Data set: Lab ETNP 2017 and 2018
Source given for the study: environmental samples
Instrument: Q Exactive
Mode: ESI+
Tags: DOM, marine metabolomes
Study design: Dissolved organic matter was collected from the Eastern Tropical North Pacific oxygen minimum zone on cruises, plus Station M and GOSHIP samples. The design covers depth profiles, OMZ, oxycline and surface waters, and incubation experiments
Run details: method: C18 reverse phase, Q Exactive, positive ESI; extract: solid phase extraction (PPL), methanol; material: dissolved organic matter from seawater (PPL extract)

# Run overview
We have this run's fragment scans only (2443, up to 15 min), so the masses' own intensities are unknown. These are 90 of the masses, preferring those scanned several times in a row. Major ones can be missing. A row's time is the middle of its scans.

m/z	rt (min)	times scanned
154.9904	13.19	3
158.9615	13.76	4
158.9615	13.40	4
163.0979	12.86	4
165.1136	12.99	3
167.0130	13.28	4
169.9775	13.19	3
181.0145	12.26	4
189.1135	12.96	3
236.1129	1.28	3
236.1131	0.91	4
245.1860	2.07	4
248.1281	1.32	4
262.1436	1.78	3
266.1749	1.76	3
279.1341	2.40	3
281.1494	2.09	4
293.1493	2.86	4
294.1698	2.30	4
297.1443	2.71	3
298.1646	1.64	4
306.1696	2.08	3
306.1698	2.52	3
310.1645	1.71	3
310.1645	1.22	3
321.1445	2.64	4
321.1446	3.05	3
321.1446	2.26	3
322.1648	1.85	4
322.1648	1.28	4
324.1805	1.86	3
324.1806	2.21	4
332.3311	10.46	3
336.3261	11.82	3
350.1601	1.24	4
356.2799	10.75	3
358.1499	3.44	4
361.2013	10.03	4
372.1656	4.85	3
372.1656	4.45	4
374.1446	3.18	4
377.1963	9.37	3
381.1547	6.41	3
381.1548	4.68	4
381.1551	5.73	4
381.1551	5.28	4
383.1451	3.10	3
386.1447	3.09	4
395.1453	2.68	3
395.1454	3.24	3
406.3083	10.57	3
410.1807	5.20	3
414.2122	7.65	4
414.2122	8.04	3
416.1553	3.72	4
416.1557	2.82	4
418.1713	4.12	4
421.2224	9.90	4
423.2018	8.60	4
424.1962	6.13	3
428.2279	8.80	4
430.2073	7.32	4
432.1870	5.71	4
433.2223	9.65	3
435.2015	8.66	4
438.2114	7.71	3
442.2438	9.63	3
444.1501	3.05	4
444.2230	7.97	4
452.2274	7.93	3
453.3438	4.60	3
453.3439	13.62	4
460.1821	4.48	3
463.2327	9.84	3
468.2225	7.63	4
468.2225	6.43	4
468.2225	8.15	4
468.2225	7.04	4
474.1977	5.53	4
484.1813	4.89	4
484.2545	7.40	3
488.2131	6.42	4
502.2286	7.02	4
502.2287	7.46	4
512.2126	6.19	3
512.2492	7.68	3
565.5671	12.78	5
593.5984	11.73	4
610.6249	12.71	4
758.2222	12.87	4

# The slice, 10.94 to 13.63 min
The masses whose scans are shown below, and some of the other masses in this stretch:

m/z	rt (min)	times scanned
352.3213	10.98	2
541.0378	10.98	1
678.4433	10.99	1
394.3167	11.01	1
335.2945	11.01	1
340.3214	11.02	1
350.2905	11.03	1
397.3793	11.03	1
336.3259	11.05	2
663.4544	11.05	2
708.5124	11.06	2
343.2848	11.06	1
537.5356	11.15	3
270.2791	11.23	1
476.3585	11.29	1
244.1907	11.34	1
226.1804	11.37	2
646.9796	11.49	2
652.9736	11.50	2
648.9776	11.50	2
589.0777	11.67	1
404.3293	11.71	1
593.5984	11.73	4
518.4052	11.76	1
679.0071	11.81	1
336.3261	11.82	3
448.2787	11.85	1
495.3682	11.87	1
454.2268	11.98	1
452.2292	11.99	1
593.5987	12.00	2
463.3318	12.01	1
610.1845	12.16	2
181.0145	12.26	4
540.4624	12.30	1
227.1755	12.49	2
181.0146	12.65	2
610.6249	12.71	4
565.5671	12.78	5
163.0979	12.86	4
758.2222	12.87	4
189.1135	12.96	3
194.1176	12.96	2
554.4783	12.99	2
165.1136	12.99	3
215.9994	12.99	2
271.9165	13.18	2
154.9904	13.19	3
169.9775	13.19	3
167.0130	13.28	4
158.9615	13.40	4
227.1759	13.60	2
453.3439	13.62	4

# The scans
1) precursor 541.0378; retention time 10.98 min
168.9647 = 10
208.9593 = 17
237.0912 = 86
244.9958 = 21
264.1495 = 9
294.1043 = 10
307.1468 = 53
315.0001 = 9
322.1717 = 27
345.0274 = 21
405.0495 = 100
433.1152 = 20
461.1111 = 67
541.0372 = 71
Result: Likely formula C27H26Br2O2 ([M+H]+, ion C27H27Br2O2+). Estimated probability 0.95.
Peak assignments:
168.9647 C7H6Br+
208.9593 C9H6BrO+
237.0912 C16H13O2+
244.9958 C13H10Br+
345.0274 C21H14Br+
405.0495 C23H18BrO2+
433.1152 C26H26BrO+
461.1111 C27H26BrO2+ loss of HBr
541.0372 C27H27Br2O2+ (precursor)

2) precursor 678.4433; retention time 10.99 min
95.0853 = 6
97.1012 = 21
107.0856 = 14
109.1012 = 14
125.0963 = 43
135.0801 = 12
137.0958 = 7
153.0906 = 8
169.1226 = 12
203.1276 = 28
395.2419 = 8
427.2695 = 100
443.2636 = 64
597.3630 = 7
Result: Likely formula C34H60O12 ([M+NH4]+, ion C34H64NO12+). Estimated probability 0.94.
Chance of each structure for C34H60O12 [M+NH4]+:
COC(=O)CCCCCCCC(=O)OCC(COC(=O)CCCCCCCC(OC)OC)OC(=O)CCCCCCCC(=O)OC (in silico) (18%)
other (82%)
Peak assignments:
95.0853 C7H11+
97.1012 C7H13+
107.0856 C8H11+
109.1012 C8H13+
125.0963 C8H13O+
135.0801 C9H11O+
137.0958 C9H13O+
153.0906 C9H13O2+
169.1226 C10H17O2+
203.1276 C10H19O4+
427.2695 C23H39O7+
443.2636 C23H39O8+
597.3630 C32H53O10+

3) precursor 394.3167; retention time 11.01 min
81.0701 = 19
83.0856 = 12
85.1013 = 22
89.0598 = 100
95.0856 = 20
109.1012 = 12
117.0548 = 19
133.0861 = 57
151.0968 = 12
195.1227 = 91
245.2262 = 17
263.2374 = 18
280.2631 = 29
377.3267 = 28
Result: Composition C20H44NO6+; not identified further. Estimated probability 0.96.
Peak assignments:
81.0701 C6H9+
83.0856 C6H11+
85.1013 C6H13+
89.0598 C4H9O2+
95.0856 C7H11+
109.1012 C8H13+
117.0548 C5H9O3+
133.0861 C6H13O3+
151.0968 C6H15O4+
195.1227 C8H19O5+
245.2262 C18H29+
263.2374 C18H31O+
280.2631 C18H34NO+

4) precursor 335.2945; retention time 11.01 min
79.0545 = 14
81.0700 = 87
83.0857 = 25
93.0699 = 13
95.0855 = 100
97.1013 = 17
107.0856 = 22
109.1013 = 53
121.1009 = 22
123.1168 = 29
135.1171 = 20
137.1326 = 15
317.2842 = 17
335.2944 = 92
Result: Composition C22H39O2+; not identified further. Estimated probability 1.00.
Peak assignments:
79.0545 C6H7+
81.0700 C6H9+
83.0857 C6H11+
93.0699 C7H9+
95.0855 C7H11+
97.1013 C7H13+
107.0856 C8H11+
109.1013 C8H13+
121.1009 C9H13+
123.1168 C9H15+
135.1171 C10H15+
137.1326 C10H17+
317.2842 C22H37O+ loss of H2O
335.2944 C22H39O2+ (precursor)

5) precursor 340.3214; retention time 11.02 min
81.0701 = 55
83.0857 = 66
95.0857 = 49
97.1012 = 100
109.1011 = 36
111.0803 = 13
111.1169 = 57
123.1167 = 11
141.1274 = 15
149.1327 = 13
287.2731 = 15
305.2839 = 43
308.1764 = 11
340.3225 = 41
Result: Composition C21H42NO2+; not identified further. Estimated probability 0.99.
Peak assignments:
81.0701 C6H9+
83.0857 C6H11+
95.0857 C7H11+
97.1012 C7H13+
109.1011 C8H13+
111.0803 C7H11O+
111.1169 C8H15+
123.1167 C9H15+
141.1274 C9H17O+
149.1327 C11H17+
287.2731 C21H35+ loss of 2 H2O + NH3
305.2839 C21H37O+ loss of H2O + NH3
340.3225 C21H42NO2+ (precursor)

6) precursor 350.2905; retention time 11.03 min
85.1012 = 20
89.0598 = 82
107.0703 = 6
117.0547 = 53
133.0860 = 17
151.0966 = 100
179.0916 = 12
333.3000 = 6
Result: Likely formula C18H36O5 ([M+NH4]+, ion C18H40NO5+). Estimated probability 0.97.
Chance of each structure for C18H36O5 [M+NH4]+:
CCCCCCCCCCCOCCOCCOCC(=O)OC (in silico) (8%)
CCCCCCCCCCCOCCOCCOCCOC=O (in silico) (4%)
other (88%)
Peak assignments:
85.1012 C6H13+
107.0703 C4H11O3+
117.0547 C5H9O3+
151.0966 C6H15O4+
179.0916 C7H15O5+

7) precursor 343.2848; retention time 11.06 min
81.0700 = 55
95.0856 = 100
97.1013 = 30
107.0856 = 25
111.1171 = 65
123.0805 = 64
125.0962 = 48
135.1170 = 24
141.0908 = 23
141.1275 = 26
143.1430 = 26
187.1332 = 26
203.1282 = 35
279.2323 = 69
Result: Likely formula C20H38O4 ([M+H]+, ion C20H39O4+). Estimated probability 0.86.
Peak assignments:
81.0700 C6H9+
95.0856 C7H11+
97.1013 C7H13+
107.0856 C8H11+
111.1171 C8H15+
123.0805 C8H11O+
125.0962 C8H13O+
135.1170 C10H15+
141.0908 C8H13O2+
141.1275 C9H17O+
143.1430 C9H19O+
187.1332 C10H19O3+
203.1282 C10H19O4+
279.2323 C18H31O2+

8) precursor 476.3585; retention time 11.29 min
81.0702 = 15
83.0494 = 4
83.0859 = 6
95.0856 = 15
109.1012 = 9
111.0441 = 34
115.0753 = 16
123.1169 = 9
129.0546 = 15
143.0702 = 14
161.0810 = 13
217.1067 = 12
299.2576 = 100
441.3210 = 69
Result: Tentative composition C25H50NO7+.
Peak assignments:
81.0702 C6H9+
83.0494 C5H7O+
83.0859 C6H11+
95.0856 C7H11+
109.1012 C8H13+
111.0441 C6H7O2+
115.0753 C6H11O2+
123.1169 C9H15+
129.0546 C6H9O3+
143.0702 C7H11O3+
161.0810 C7H13O4+
217.1067 C10H17O5+
299.2576 C18H35O3+
441.3210 C25H45O6+ loss of H2O + NH3

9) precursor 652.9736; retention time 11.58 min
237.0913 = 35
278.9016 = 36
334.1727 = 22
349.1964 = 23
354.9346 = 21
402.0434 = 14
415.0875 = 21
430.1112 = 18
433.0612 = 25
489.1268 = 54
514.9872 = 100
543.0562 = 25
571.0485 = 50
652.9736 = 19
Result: Formula: undetermined. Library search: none.

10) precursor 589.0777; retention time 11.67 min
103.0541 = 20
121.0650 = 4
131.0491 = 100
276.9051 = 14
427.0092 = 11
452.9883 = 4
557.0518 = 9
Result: By mass alone: 103.0541 C8H7+. Tentative formulas, best first: C25H26KO12S+, score 0.35. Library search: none.

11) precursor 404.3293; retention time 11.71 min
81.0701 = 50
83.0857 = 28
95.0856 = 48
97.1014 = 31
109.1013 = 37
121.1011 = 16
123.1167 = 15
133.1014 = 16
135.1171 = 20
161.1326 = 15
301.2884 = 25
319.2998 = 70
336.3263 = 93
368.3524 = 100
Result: Tentative composition C23H47ClNO2+. Estimated probability 0.52.
Peak assignments:
81.0701 C6H9+
83.0857 C6H11+
95.0856 C7H11+
97.1014 C7H13+
109.1013 C8H13+
121.1011 C9H13+
123.1167 C9H15+
133.1014 C10H13+
135.1171 C10H15+
161.1326 C12H17+
336.3263 C22H42NO+
368.3524 C23H46NO2+ loss of HCl

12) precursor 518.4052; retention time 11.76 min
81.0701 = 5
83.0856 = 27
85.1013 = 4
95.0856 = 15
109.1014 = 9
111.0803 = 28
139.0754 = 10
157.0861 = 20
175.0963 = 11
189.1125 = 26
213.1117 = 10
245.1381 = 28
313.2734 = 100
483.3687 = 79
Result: Tentative composition C28H56NO7+.
Peak assignments:
81.0701 C6H9+
83.0856 C6H11+
95.0856 C7H11+
109.1014 C8H13+
111.0803 C7H11O+
139.0754 C8H11O2+
157.0861 C8H13O3+
175.0963 C8H15O4+
189.1125 C9H17O4+
213.1117 C11H17O4+
245.1381 C12H21O5+
313.2734 C19H37O3+
483.3687 C28H51O6+ loss of H2O + NH3

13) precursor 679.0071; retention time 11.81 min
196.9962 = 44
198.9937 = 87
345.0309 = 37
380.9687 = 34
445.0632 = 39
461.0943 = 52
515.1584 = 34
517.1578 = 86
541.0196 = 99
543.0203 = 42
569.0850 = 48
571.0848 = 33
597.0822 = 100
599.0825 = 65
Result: Formula: undetermined. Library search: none.

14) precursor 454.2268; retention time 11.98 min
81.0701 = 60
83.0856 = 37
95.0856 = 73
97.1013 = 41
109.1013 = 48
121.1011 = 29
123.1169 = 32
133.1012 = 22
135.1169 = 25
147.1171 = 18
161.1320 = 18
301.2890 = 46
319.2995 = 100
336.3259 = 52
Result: Tentative composition C19H36NO11+. This spectrum alone may not be enough to confirm it. Estimated probability 0.54.
Peak assignments:
81.0701 C6H9+
83.0856 C6H11+
95.0856 C7H11+
97.1013 C7H13+
109.1013 C8H13+
121.1011 C9H13+
123.1169 C9H15+
133.1012 C10H13+
135.1169 C10H15+
147.1171 C11H15+
161.1320 C12H17+

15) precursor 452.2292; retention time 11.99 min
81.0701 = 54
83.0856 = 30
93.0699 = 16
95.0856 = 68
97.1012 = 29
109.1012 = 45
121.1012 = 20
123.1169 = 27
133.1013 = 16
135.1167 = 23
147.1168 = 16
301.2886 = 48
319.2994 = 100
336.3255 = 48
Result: By mass alone: 147.1168 C11H15+, 135.1167 C10H15+, 133.1013 C10H13+, 123.1169 C9H15+, 121.1012 C9H13+, 109.1012 C8H13+, 97.1012 C7H13+, 95.0856 C7H11+, 93.0699 C7H9+, 83.0856 C6H11+, 81.0701 C6H9+. Formula: undetermined. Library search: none.

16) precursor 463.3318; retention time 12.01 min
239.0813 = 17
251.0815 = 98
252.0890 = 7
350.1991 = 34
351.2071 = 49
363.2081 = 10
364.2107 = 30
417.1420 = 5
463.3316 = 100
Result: [M+H]+ of C30H42N2O2; a weak lead is 1,4-bis(octylamino)anthracene-9,10-dione, CCCCCCCCNc1ccc(NCCCCCCCC)c2c1C(=O)c1ccccc1C2=O or something close to it. Estimated probability 0.53.
Chance of each structure for C30H42N2O2 [M+H]+:
1,4-bis(octylamino)anthracene-9,10-dione, CCCCCCCCNc1ccc(NCCCCCCCC)c2c1C(=O)c1ccccc1C2=O (26%)
1,4-bis(2-ethylhexylamino)anthracene-9,10-dione, CCCCC(CC)CNc1ccc(NCC(CC)CCCC)c2c1C(=O)c1ccccc1C2=O (26%)
other (48%)
Peak assignments:
239.0813 C14H11N2O2+
251.0815 C15H11N2O2+
350.1991 C22H26N2O2+•
351.2071 C22H27N2O2+
363.2081 C23H27N2O2+
463.3316 C30H43N2O2+ (precursor)

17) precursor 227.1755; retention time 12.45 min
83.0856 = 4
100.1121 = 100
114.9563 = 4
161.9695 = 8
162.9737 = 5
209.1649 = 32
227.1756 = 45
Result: Likely formula C12H22N2O2 ([M+H]+, ion C12H23N2O2+). Estimated probability 0.90.
Chance of each structure for C12H22N2O2 [M+H]+:
1,8-diazacyclotetradecane-2,7-dione, O=C1CCCCC(=O)NCCCCCCN1 (26%)
other (74%)
Peak assignments:
83.0856 C6H11+
100.1121 C6H14N+
209.1649 C12H21N2O+ loss of H2O
227.1756 C12H23N2O2+ (precursor)

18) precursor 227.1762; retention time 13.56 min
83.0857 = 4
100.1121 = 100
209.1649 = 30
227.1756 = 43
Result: Likely formula C12H22N2O2 ([M+H]+, ion C12H23N2O2+). Estimated probability 0.85.
Chance of each structure for C12H22N2O2 [M+H]+:
1,8-diazacyclotetradecane-2,7-dione, O=C1CCCCC(=O)NCCCCCCN1 (38%)
other (62%)
Peak assignments:
83.0857 C6H11+
100.1121 C6H14N+
209.1649 C12H21N2O+ loss of H2O
227.1756 C12H23N2O2+ (precursor)

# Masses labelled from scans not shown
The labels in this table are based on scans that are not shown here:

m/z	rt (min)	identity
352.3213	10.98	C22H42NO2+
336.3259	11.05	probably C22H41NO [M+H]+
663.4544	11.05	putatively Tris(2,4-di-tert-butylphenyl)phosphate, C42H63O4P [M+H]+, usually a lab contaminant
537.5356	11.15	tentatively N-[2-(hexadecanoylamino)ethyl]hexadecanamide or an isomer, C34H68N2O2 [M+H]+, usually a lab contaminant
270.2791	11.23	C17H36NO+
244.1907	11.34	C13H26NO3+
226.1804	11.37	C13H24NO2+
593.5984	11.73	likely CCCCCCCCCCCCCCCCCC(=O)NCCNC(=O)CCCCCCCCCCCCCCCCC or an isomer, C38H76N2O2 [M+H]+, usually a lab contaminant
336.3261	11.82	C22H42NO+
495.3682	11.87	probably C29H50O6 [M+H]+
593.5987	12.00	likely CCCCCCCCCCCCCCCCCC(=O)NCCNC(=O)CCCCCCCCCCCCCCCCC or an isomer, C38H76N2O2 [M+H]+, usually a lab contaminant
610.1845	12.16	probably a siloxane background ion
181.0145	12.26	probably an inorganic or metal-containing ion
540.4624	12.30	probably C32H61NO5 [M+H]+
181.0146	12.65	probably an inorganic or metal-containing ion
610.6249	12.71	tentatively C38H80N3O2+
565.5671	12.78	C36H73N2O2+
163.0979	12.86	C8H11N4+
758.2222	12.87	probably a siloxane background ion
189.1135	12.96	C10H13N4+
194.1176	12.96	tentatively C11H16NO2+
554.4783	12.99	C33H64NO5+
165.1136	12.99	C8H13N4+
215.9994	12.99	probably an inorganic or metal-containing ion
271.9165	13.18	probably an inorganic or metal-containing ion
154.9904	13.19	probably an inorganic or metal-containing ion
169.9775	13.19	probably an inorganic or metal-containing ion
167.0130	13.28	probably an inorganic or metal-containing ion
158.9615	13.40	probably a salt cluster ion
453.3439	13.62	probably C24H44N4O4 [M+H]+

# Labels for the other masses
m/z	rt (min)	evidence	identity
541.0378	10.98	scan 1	probably C27H26Br2O2 [M+H]+
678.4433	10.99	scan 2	probably C34H60O12 [M+NH4]+
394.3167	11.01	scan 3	C20H44NO6+
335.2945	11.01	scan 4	C22H39O2+
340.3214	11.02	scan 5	C21H42NO2+
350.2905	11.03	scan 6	probably C18H36O5 [M+NH4]+
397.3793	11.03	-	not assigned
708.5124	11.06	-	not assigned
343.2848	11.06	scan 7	probably C20H38O4 [M+H]+
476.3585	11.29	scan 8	tentatively C25H50NO7+
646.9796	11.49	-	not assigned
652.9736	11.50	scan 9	not assigned
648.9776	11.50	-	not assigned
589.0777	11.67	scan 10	not assigned
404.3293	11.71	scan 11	tentatively C23H47ClNO2+
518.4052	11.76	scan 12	tentatively C28H56NO7+
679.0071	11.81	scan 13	not assigned
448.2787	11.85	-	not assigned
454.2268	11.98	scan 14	tentatively C19H36NO11+
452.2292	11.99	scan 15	not assigned
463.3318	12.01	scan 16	tentatively 1,4-bis(octylamino)anthracene-9,10-dione or an isomer, C30H42N2O2 [M+H]+, usually a lab contaminant
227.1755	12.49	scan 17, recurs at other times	probably C12H22N2O2 [M+H]+ (perhaps background, or a peak's tail)
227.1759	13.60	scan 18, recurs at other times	probably C12H22N2O2 [M+H]+ (perhaps background, or a peak's tail)